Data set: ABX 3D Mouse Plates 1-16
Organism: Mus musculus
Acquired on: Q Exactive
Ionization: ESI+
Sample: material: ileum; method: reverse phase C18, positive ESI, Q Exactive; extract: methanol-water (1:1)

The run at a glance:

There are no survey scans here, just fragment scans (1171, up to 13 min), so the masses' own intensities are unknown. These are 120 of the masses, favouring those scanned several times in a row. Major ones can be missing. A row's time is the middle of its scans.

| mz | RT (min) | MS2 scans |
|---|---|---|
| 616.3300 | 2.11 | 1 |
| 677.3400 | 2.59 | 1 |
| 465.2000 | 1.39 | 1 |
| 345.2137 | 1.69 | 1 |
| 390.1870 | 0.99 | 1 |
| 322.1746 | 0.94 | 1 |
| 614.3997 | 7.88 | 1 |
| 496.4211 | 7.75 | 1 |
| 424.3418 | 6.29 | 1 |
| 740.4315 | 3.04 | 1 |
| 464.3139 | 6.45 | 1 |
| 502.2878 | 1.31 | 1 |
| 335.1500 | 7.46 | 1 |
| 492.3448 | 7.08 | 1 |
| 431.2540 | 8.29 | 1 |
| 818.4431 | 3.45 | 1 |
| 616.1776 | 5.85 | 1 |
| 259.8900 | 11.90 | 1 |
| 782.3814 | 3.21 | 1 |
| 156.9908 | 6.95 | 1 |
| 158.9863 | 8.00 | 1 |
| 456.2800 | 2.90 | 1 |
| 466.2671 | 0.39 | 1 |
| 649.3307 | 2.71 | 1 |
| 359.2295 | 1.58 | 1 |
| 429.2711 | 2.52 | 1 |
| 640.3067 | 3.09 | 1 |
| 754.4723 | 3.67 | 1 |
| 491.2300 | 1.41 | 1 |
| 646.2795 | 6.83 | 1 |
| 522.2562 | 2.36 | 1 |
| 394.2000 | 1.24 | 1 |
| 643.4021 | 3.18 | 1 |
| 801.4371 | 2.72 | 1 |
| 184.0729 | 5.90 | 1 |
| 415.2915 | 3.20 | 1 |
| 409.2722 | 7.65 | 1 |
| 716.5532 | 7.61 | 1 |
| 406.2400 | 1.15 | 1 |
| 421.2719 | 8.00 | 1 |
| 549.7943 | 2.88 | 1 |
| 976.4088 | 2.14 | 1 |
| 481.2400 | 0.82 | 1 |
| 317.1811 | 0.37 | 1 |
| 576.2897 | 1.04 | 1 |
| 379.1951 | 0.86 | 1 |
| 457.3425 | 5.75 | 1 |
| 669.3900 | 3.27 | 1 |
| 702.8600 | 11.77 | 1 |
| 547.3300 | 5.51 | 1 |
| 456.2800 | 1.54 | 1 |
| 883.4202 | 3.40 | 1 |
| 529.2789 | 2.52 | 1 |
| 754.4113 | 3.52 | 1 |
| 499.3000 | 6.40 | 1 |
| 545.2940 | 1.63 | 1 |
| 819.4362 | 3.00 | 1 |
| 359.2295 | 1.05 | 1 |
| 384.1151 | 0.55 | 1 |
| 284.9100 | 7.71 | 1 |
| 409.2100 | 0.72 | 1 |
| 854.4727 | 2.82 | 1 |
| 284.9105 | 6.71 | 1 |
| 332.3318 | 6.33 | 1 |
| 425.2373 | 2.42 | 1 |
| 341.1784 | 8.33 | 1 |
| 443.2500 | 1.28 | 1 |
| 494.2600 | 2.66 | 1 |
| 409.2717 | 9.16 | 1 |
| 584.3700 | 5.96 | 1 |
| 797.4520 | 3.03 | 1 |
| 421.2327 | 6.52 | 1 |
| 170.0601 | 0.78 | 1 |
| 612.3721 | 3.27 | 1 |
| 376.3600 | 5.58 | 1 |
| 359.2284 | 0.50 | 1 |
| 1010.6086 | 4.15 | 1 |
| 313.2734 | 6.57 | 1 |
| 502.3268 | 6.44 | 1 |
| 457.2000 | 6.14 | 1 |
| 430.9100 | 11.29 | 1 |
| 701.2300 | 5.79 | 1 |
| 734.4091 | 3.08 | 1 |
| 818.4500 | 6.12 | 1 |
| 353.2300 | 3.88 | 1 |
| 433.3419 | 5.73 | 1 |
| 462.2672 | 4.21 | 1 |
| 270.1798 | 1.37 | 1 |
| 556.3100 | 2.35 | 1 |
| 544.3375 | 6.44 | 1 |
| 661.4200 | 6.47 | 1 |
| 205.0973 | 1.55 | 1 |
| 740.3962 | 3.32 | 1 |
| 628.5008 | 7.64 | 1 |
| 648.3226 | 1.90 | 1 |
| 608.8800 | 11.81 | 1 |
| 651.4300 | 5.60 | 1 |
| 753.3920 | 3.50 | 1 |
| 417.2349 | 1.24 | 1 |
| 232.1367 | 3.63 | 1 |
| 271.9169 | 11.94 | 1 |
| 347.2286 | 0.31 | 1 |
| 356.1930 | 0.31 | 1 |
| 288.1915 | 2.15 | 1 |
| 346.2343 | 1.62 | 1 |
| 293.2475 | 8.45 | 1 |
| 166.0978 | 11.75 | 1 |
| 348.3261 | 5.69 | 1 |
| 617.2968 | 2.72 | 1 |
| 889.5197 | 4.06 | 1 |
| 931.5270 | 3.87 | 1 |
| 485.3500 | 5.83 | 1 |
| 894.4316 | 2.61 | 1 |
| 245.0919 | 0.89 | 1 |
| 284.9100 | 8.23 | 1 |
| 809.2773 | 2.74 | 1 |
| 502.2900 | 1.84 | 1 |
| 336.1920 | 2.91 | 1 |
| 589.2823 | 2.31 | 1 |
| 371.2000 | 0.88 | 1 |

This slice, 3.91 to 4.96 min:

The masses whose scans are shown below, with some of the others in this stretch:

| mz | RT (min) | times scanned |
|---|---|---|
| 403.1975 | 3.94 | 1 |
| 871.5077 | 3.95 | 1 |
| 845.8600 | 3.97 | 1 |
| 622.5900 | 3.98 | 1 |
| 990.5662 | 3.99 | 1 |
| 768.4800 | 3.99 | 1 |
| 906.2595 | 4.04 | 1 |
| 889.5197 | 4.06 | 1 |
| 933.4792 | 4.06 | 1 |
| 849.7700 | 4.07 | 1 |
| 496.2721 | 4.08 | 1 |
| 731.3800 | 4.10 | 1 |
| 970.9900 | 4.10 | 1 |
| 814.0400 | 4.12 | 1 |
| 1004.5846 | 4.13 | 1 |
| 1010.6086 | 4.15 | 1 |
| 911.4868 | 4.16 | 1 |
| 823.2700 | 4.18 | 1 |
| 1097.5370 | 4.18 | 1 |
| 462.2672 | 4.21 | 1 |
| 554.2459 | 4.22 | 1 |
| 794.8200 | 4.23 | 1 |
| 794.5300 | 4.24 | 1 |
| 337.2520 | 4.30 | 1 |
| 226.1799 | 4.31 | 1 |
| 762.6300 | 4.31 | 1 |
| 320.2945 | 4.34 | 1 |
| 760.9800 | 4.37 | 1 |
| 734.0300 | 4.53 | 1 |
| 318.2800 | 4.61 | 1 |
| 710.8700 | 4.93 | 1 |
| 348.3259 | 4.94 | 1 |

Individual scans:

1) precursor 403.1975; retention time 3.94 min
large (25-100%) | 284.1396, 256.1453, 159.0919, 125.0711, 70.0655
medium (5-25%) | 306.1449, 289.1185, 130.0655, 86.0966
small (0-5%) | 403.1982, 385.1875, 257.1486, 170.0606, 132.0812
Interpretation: Tentatively CC(O)C(NC(=O)C(Cc1c[nH]c2ccccc12)NC(=O)C1CCCN1)C(=O)O or a related isomer (C20H26N4O5, [M+H]+). (p = 0.53). Class: Carboxylic acids and derivatives.
Peak formulas, by exact mass:
- 403.1982 C20H27N4O5+ precursor
- 385.1875 C20H25N4O4+
- 306.1449 C15H20N3O4+
- 289.1185 C15H17N2O4+
- 284.1396 C16H18N3O2+
- 256.1453 C15H18N3O+
- 170.0606 C11H8NO+
- 159.0919 C10H11N2+
- 132.0812 C9H10N+
- 130.0655 C9H8N+
- 125.0711 C6H9N2O+
- 86.0966 C5H12N+
- 70.0655 C4H8N+
Structure candidates for C20H26N4O5 [M+H]+, most likely first:
- CC(O)C(NC(=O)C(Cc1c[nH]c2ccccc12)NC(=O)C1CCCN1)C(=O)O, p=0.44
- other, p=0.56

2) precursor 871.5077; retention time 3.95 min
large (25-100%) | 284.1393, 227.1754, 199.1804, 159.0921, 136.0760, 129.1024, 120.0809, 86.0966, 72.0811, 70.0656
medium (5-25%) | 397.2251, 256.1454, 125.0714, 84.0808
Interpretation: Best ion formula, uncertain: C47H67N8O8+. Another ion of the same compound would help confirm this. (p = 0.67).
Peak formulas, by exact mass:
- 284.1393 C16H18N3O2+
- 256.1454 C15H18N3O+
- 227.1754 C12H23N2O2+
- 199.1804 C11H23N2O+
- 159.0921 C10H11N2+
- 136.0760 C8H10NO+
- 125.0714 C6H9N2O+
- 120.0809 C8H10N+
- 86.0966 C5H12N+
- 84.0808 C5H10N+
- 72.0811 C4H10N+
- 70.0656 C4H8N+

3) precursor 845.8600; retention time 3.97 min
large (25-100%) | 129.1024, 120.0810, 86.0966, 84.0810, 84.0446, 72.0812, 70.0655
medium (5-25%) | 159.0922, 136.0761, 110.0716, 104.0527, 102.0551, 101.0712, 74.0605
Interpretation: By mass alone: 159.0922 C10H11N2+, 136.0761 C8H10NO+, 120.0810 C8H10N+, 110.0716 C5H8N3+, 102.0551 C4H8NO2+, 101.0712 C4H9N2O+, 86.0966 C5H12N+, 84.0810 C5H10N+, 84.0446 C4H6NO+, 74.0605 C3H8NO+, 72.0812 C4H10N+, 70.0655 C4H8N+. Often a marker: 159.0922 (tryptophan immonium), 136.0761 (tyrosine immonium), 120.0810 (phenylalanine immonium); isomers are possible.

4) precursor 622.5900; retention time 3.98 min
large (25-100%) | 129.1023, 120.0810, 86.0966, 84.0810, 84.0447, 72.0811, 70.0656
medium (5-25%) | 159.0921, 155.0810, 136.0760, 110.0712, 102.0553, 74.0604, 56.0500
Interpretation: Formula candidates: C43H76NO+, score 0.24. By mass alone: 159.0921 C10H11N2+, 136.0760 C8H10NO+, 120.0810 C8H10N+, 110.0712 C5H8N3+, 102.0553 C4H8NO2+, 86.0966 C5H12N+, 84.0810 C5H10N+, 84.0447 C4H6NO+, 74.0604 C3H8NO+, 72.0811 C4H10N+, 70.0656 C4H8N+, 56.0500 C3H6N+. Often a marker: 120.0810 (phenylalanine immonium), 110.0712 (histidine immonium), 86.0966 (leucine or isoleucine immonium); isomers are possible.

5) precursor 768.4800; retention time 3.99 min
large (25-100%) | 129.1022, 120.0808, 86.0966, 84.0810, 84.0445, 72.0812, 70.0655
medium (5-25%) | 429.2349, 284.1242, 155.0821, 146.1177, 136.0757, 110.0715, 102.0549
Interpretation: By mass alone: 155.0821 C7H11N2O2+, 146.1177 C7H16NO2+, 136.0757 C8H10NO+, 120.0808 C8H10N+, 110.0715 C5H8N3+, 102.0549 C4H8NO2+, 86.0966 C5H12N+, 84.0810 C5H10N+, 84.0445 C4H6NO+, 72.0812 C4H10N+, 70.0655 C4H8N+. Often a marker: 120.0808 (phenylalanine immonium), 110.0715 (histidine immonium), 86.0966 (leucine or isoleucine immonium); isomers are possible.

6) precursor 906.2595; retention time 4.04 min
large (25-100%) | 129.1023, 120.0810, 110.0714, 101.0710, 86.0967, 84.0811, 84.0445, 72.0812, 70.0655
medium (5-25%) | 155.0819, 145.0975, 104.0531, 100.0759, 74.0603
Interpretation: By mass alone: 155.0819 C7H11N2O2+, 145.0975 C6H13N2O2+, 120.0810 C8H10N+, 110.0714 C5H8N3+, 101.0710 C4H9N2O+, 100.0759 C5H10NO+, 86.0967 C5H12N+, 84.0811 C5H10N+, 84.0445 C4H6NO+, 74.0603 C3H8NO+, 72.0812 C4H10N+, 70.0655 C4H8N+. Often a marker: 120.0810 (phenylalanine immonium), 110.0714 (histidine immonium), 86.0967 (leucine or isoleucine immonium); isomers are possible.

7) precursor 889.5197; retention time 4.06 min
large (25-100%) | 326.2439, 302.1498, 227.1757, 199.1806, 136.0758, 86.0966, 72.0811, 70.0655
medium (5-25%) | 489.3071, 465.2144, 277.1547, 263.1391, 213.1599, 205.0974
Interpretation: Tentatively CC(C)CC(N)C(=O)NC(CC(C)C)C(=O)NC(C(=O)NC(C(=O)NC(Cc1ccc(O)cc1)C(=O)N1CCCC1C(=O)NC(Cc1c[nH]c2ccccc12)C(=O)O)C(C)C)C(C)C or a related isomer (C47H68N8O9, [M+H]+). (p = 0.63).
Peak formulas, by exact mass:
- 326.2439 C17H32N3O3+
- 302.1498 C16H20N3O3+
- 277.1547 C15H21N2O3+
- 263.1391 C14H19N2O3+
- 227.1757 C12H23N2O2+
- 213.1599 C11H21N2O2+
- 205.0974 C11H13N2O2+
- 199.1806 C11H23N2O+
- 136.0758 C8H10NO+
- 86.0966 C5H12N+
- 72.0811 C4H10N+
- 70.0655 C4H8N+

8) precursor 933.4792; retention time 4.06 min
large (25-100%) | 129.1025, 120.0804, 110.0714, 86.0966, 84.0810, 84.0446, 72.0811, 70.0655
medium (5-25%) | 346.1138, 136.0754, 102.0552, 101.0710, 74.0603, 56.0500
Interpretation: By mass alone: 120.0804 C8H10N+, 110.0714 C5H8N3+, 102.0552 C4H8NO2+, 101.0710 C4H9N2O+, 86.0966 C5H12N+, 84.0810 C5H10N+, 84.0446 C4H6NO+, 74.0603 C3H8NO+, 72.0811 C4H10N+, 70.0655 C4H8N+, 56.0500 C3H6N+. Often a marker: 120.0804 (phenylalanine immonium), 110.0714 (histidine immonium), 86.0966 (leucine or isoleucine immonium); isomers are possible.

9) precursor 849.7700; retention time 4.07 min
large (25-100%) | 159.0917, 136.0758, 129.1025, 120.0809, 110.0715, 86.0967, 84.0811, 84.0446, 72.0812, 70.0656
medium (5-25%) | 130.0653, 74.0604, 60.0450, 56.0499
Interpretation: By mass alone: 159.0917 C10H11N2+, 136.0758 C8H10NO+, 130.0653 C9H8N+, 120.0809 C8H10N+, 110.0715 C5H8N3+, 86.0967 C5H12N+, 84.0811 C5H10N+, 84.0446 C4H6NO+, 74.0604 C3H8NO+, 72.0812 C4H10N+, 70.0656 C4H8N+, 60.0450 C2H6NO+, 56.0499 C3H6N+. Often a marker: 159.0917 (tryptophan immonium), 136.0758 (tyrosine immonium), 120.0809 (phenylalanine immonium); isomers are possible.

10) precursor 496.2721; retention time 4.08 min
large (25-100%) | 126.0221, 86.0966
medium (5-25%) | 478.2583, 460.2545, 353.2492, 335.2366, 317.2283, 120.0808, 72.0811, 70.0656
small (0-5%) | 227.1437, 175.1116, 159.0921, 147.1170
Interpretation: Ion C26H42NO6S+, likely [M+H]+ of C26H41NO6S; structure open. (p = 0.83). Class: Steroids and steroid derivatives.
Peak formulas, by exact mass:
- 353.2492 C24H33O2+
- 335.2366 C24H31O+
- 126.0221 C2H8NO3S+
- 120.0808 C8H10N+
- 86.0966 C5H12N+
- 72.0811 C4H10N+
- 70.0656 C4H8N+

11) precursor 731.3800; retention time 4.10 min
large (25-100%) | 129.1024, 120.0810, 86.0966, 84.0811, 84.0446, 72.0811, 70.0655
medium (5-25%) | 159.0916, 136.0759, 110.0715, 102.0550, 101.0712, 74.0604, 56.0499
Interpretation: By mass alone: 159.0916 C10H11N2+, 136.0759 C8H10NO+, 120.0810 C8H10N+, 110.0715 C5H8N3+, 102.0550 C4H8NO2+, 101.0712 C4H9N2O+, 86.0966 C5H12N+, 84.0811 C5H10N+, 84.0446 C4H6NO+, 74.0604 C3H8NO+, 72.0811 C4H10N+, 70.0655 C4H8N+, 56.0499 C3H6N+. Often a marker: 136.0759 (tyrosine immonium), 120.0810 (phenylalanine immonium), 110.0715 (histidine immonium); isomers are possible.

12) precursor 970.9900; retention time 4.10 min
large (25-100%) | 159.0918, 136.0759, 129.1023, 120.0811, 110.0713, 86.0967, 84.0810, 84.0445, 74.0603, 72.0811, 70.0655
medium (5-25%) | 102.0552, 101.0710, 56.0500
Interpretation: By mass alone: 159.0918 C10H11N2+, 136.0759 C8H10NO+, 120.0811 C8H10N+, 110.0713 C5H8N3+, 102.0552 C4H8NO2+, 101.0710 C4H9N2O+, 86.0967 C5H12N+, 84.0810 C5H10N+, 84.0445 C4H6NO+, 74.0603 C3H8NO+, 72.0811 C4H10N+, 70.0655 C4H8N+, 56.0500 C3H6N+. Often a marker: 159.0918 (tryptophan immonium), 136.0759 (tyrosine immonium), 120.0811 (phenylalanine immonium); isomers are possible.

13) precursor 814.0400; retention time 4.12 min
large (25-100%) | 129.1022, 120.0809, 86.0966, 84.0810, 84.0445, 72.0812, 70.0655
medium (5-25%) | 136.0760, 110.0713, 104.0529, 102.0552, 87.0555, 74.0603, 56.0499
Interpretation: By mass alone: 136.0760 C8H10NO+, 120.0809 C8H10N+, 110.0713 C5H8N3+, 102.0552 C4H8NO2+, 87.0555 C3H7N2O+, 86.0966 C5H12N+, 84.0810 C5H10N+, 84.0445 C4H6NO+, 74.0603 C3H8NO+, 72.0812 C4H10N+, 70.0655 C4H8N+, 56.0499 C3H6N+. Often a marker: 136.0760 (tyrosine immonium), 120.0809 (phenylalanine immonium), 110.0713 (histidine immonium); isomers are possible.

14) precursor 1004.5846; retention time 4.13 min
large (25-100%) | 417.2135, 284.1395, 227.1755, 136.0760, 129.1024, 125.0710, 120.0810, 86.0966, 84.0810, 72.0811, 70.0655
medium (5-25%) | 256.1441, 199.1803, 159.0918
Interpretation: By mass alone: 159.0918 C10H11N2+, 136.0760 C8H10NO+, 125.0710 C6H9N2O+, 120.0810 C8H10N+, 86.0966 C5H12N+, 84.0810 C5H10N+, 72.0811 C4H10N+, 70.0655 C4H8N+. Often a marker: 159.0918 (tryptophan immonium), 136.0760 (tyrosine immonium), 120.0810 (phenylalanine immonium); isomers are possible.

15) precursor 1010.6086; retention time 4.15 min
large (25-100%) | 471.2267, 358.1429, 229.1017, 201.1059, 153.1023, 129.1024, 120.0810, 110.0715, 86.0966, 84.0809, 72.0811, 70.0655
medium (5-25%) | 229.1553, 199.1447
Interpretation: By mass alone: 153.1023 C8H13N2O+, 120.0810 C8H10N+, 110.0715 C5H8N3+, 86.0966 C5H12N+, 84.0809 C5H10N+, 72.0811 C4H10N+, 70.0655 C4H8N+. Often a marker: 120.0810 (phenylalanine immonium), 110.0715 (histidine immonium), 86.0966 (leucine or isoleucine immonium); isomers are possible.

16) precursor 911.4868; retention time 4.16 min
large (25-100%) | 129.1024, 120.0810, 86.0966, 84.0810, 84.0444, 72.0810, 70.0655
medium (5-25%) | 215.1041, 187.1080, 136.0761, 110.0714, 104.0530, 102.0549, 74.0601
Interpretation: By mass alone: 136.0761 C8H10NO+, 120.0810 C8H10N+, 110.0714 C5H8N3+, 102.0549 C4H8NO2+, 86.0966 C5H12N+, 84.0810 C5H10N+, 84.0444 C4H6NO+, 74.0601 C3H8NO+, 72.0810 C4H10N+, 70.0655 C4H8N+. Often a marker: 136.0761 (tyrosine immonium), 120.0810 (phenylalanine immonium), 110.0714 (histidine immonium); isomers are possible.

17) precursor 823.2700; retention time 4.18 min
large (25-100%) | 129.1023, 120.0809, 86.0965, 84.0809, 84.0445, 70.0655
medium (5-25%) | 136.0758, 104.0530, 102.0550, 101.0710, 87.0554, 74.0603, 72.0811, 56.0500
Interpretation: By mass alone: 136.0758 C8H10NO+, 120.0809 C8H10N+, 102.0550 C4H8NO2+, 101.0710 C4H9N2O+, 87.0554 C3H7N2O+, 86.0965 C5H12N+, 84.0809 C5H10N+, 84.0445 C4H6NO+, 74.0603 C3H8NO+, 72.0811 C4H10N+, 70.0655 C4H8N+, 56.0500 C3H6N+. Often a marker: 120.0809 (phenylalanine immonium), 86.0965 (leucine or isoleucine immonium), 84.0809 (lysine or pipecolate immonium); isomers are possible.

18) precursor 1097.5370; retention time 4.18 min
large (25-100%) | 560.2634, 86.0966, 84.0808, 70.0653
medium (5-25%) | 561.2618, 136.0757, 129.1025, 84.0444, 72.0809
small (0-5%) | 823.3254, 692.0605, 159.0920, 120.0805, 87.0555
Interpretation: By mass alone: 136.0757 C8H10NO+, 86.0966 C5H12N+, 84.0808 C5H10N+, 84.0444 C4H6NO+, 72.0809 C4H10N+, 70.0653 C4H8N+. Often a marker: 86.0966 (leucine or isoleucine immonium), 84.0808 (lysine or pipecolate immonium), 70.0653 (proline immonium); isomers are possible.

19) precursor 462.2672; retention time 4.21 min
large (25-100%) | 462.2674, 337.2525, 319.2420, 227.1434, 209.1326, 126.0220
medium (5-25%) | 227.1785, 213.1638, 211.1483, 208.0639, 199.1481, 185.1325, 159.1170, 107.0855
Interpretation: Best ion formula, uncertain: C26H40NO4S+. (p = 0.64).
Peak formulas, by exact mass:
- 462.2674 C26H40NO4S+ precursor
- 337.2525 C24H33O+
- 319.2420 C24H31+
- 227.1434 C16H19O+
- 213.1638 C16H21+
- 211.1483 C16H19+
- 209.1326 C16H17+
- 208.0639 C7H14NO4S+
- 199.1481 C15H19+
- 185.1325 C14H17+
- 159.1170 C12H15+
- 126.0220 C2H8NO3S+
- 107.0855 C8H11+

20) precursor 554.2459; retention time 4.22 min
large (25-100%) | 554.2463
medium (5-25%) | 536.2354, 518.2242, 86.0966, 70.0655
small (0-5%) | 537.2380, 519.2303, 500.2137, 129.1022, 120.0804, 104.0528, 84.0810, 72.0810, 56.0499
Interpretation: Precursor loses H2O to 536.2354, 2 H2O to 518.2242, 3 H2O to 500.2137. By mass alone: 120.0804 C8H10N+, 86.0966 C5H12N+, 84.0810 C5H10N+, 72.0810 C4H10N+, 70.0655 C4H8N+, 56.0499 C3H6N+. Often a marker: 120.0804 (phenylalanine immonium), 86.0966 (leucine or isoleucine immonium), 70.0655 (proline immonium); isomers are possible.

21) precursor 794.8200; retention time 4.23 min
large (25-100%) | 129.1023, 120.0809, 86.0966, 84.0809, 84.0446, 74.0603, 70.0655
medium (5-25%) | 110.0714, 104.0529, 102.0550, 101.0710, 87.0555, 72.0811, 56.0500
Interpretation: By mass alone: 120.0809 C8H10N+, 110.0714 C5H8N3+, 102.0550 C4H8NO2+, 101.0710 C4H9N2O+, 87.0555 C3H7N2O+, 86.0966 C5H12N+, 84.0809 C5H10N+, 84.0446 C4H6NO+, 74.0603 C3H8NO+, 72.0811 C4H10N+, 70.0655 C4H8N+, 56.0500 C3H6N+. Often a marker: 120.0809 (phenylalanine immonium), 86.0966 (leucine or isoleucine immonium), 84.0809 (lysine or pipecolate immonium); isomers are possible.

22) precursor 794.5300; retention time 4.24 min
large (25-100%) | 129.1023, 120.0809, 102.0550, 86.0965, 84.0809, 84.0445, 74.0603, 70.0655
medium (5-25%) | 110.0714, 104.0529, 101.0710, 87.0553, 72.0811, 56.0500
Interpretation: By mass alone: 120.0809 C8H10N+, 110.0714 C5H8N3+, 102.0550 C4H8NO2+, 101.0710 C4H9N2O+, 87.0553 C3H7N2O+, 86.0965 C5H12N+, 84.0809 C5H10N+, 84.0445 C4H6NO+, 74.0603 C3H8NO+, 72.0811 C4H10N+, 70.0655 C4H8N+, 56.0500 C3H6N+. Often a marker: 120.0809 (phenylalanine immonium), 86.0965 (leucine or isoleucine immonium), 84.0809 (lysine or pipecolate immonium); isomers are possible.

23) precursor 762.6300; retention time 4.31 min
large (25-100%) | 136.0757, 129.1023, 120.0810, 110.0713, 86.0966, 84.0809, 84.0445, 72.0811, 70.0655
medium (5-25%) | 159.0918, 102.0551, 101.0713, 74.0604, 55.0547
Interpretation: By mass alone: 159.0918 C10H11N2+, 136.0757 C8H10NO+, 120.0810 C8H10N+, 110.0713 C5H8N3+, 102.0551 C4H8NO2+, 101.0713 C4H9N2O+, 86.0966 C5H12N+, 84.0809 C5H10N+, 84.0445 C4H6NO+, 74.0604 C3H8NO+, 72.0811 C4H10N+, 70.0655 C4H8N+, 55.0547 C4H7+. Often a marker: 159.0918 (tryptophan immonium), 136.0757 (tyrosine immonium), 120.0810 (phenylalanine immonium); isomers are possible.

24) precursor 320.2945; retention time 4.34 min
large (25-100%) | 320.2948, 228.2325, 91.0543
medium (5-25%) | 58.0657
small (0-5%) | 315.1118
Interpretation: Ion C21H38NO+, likely [M]+ of C21H38NO; structure open. (p = 0.95). Class: Benzene and substituted derivatives.
Peak formulas, by exact mass:
- 320.2948 C21H38NO+ precursor
- 228.2325 C14H30NO+
- 91.0543 C7H7+
- 58.0657 C3H8N+

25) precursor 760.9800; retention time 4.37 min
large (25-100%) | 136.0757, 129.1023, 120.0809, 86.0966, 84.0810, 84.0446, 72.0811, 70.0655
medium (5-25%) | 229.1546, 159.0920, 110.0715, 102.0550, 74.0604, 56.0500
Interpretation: By mass alone: 159.0920 C10H11N2+, 136.0757 C8H10NO+, 120.0809 C8H10N+, 110.0715 C5H8N3+, 102.0550 C4H8NO2+, 86.0966 C5H12N+, 84.0810 C5H10N+, 84.0446 C4H6NO+, 74.0604 C3H8NO+, 72.0811 C4H10N+, 70.0655 C4H8N+, 56.0500 C3H6N+. Often a marker: 136.0757 (tyrosine immonium), 120.0809 (phenylalanine immonium), 110.0715 (histidine immonium); isomers are possible.

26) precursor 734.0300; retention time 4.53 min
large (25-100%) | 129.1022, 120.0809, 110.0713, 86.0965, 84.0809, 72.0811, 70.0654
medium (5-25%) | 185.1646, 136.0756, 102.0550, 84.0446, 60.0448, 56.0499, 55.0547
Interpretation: By mass alone: 136.0756 C8H10NO+, 120.0809 C8H10N+, 110.0713 C5H8N3+, 102.0550 C4H8NO2+, 86.0965 C5H12N+, 84.0809 C5H10N+, 84.0446 C4H6NO+, 72.0811 C4H10N+, 70.0654 C4H8N+, 60.0448 C2H6NO+, 56.0499 C3H6N+, 55.0547 C4H7+. Often a marker: 120.0809 (phenylalanine immonium), 110.0713 (histidine immonium), 86.0965 (leucine or isoleucine immonium); isomers are possible.

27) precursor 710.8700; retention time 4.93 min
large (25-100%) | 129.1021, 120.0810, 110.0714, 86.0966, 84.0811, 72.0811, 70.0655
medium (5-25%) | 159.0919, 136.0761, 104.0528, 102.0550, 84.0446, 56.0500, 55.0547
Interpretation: By mass alone: 159.0919 C10H11N2+, 136.0761 C8H10NO+, 120.0810 C8H10N+, 110.0714 C5H8N3+, 102.0550 C4H8NO2+, 86.0966 C5H12N+, 84.0811 C5H10N+, 84.0446 C4H6NO+, 72.0811 C4H10N+, 70.0655 C4H8N+, 56.0500 C3H6N+, 55.0547 C4H7+. Often a marker: 136.0761 (tyrosine immonium), 120.0810 (phenylalanine immonium), 110.0714 (histidine immonium); isomers are possible.

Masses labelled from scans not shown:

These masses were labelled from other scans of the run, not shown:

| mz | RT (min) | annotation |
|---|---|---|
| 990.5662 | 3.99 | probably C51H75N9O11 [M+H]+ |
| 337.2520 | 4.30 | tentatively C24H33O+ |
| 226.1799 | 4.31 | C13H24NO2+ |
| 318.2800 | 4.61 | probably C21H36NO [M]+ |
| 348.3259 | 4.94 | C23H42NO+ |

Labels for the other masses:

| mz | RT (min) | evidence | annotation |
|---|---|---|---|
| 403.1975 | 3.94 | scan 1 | tentatively CC(O)C(NC(=O)C(Cc1c[nH]c2ccccc12)NC(=O)C1CCCN1)C(=O)O or an isomer, C20H26N4O5 [M+H]+ |
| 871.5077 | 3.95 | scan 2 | tentatively C47H67N8O8+ |
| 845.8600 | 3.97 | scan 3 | unknown |
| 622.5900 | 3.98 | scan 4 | unknown |
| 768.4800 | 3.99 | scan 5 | unknown |
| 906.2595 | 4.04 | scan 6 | unknown |
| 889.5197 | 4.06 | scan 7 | tentatively CC(C)CC(N)C(=O)NC(CC(C)C)C(=O)NC(C(=O)NC(C(=O)NC(Cc1ccc(O)cc1)C(=O)N1CCCC1C(=O)NC(Cc1c[nH]c2ccccc12)C(=O)O)C(C)C)C(C)C or an isomer, C47H68N8O9 [M+H]+ |
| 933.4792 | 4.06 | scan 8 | unknown |
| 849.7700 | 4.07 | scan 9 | unknown |
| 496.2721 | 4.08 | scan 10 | probably C26H41NO6S [M+H]+ |
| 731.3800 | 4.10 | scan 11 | unknown |
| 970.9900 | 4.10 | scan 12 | unknown |
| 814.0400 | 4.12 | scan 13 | unknown |
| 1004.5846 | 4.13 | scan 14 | unknown |
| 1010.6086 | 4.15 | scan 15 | unknown |
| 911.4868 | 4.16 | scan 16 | unknown |
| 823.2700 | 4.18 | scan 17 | unknown |
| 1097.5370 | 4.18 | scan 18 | unknown |
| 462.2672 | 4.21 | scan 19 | tentatively C26H40NO4S+ |
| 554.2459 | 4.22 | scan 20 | unknown |
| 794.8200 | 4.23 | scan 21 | unknown |
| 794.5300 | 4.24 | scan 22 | unknown |
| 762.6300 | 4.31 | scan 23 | unknown |
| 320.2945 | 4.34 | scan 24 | probably C21H38NO [M]+ |
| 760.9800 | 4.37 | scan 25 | unknown |
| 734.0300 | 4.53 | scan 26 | unknown |
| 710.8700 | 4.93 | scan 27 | unknown |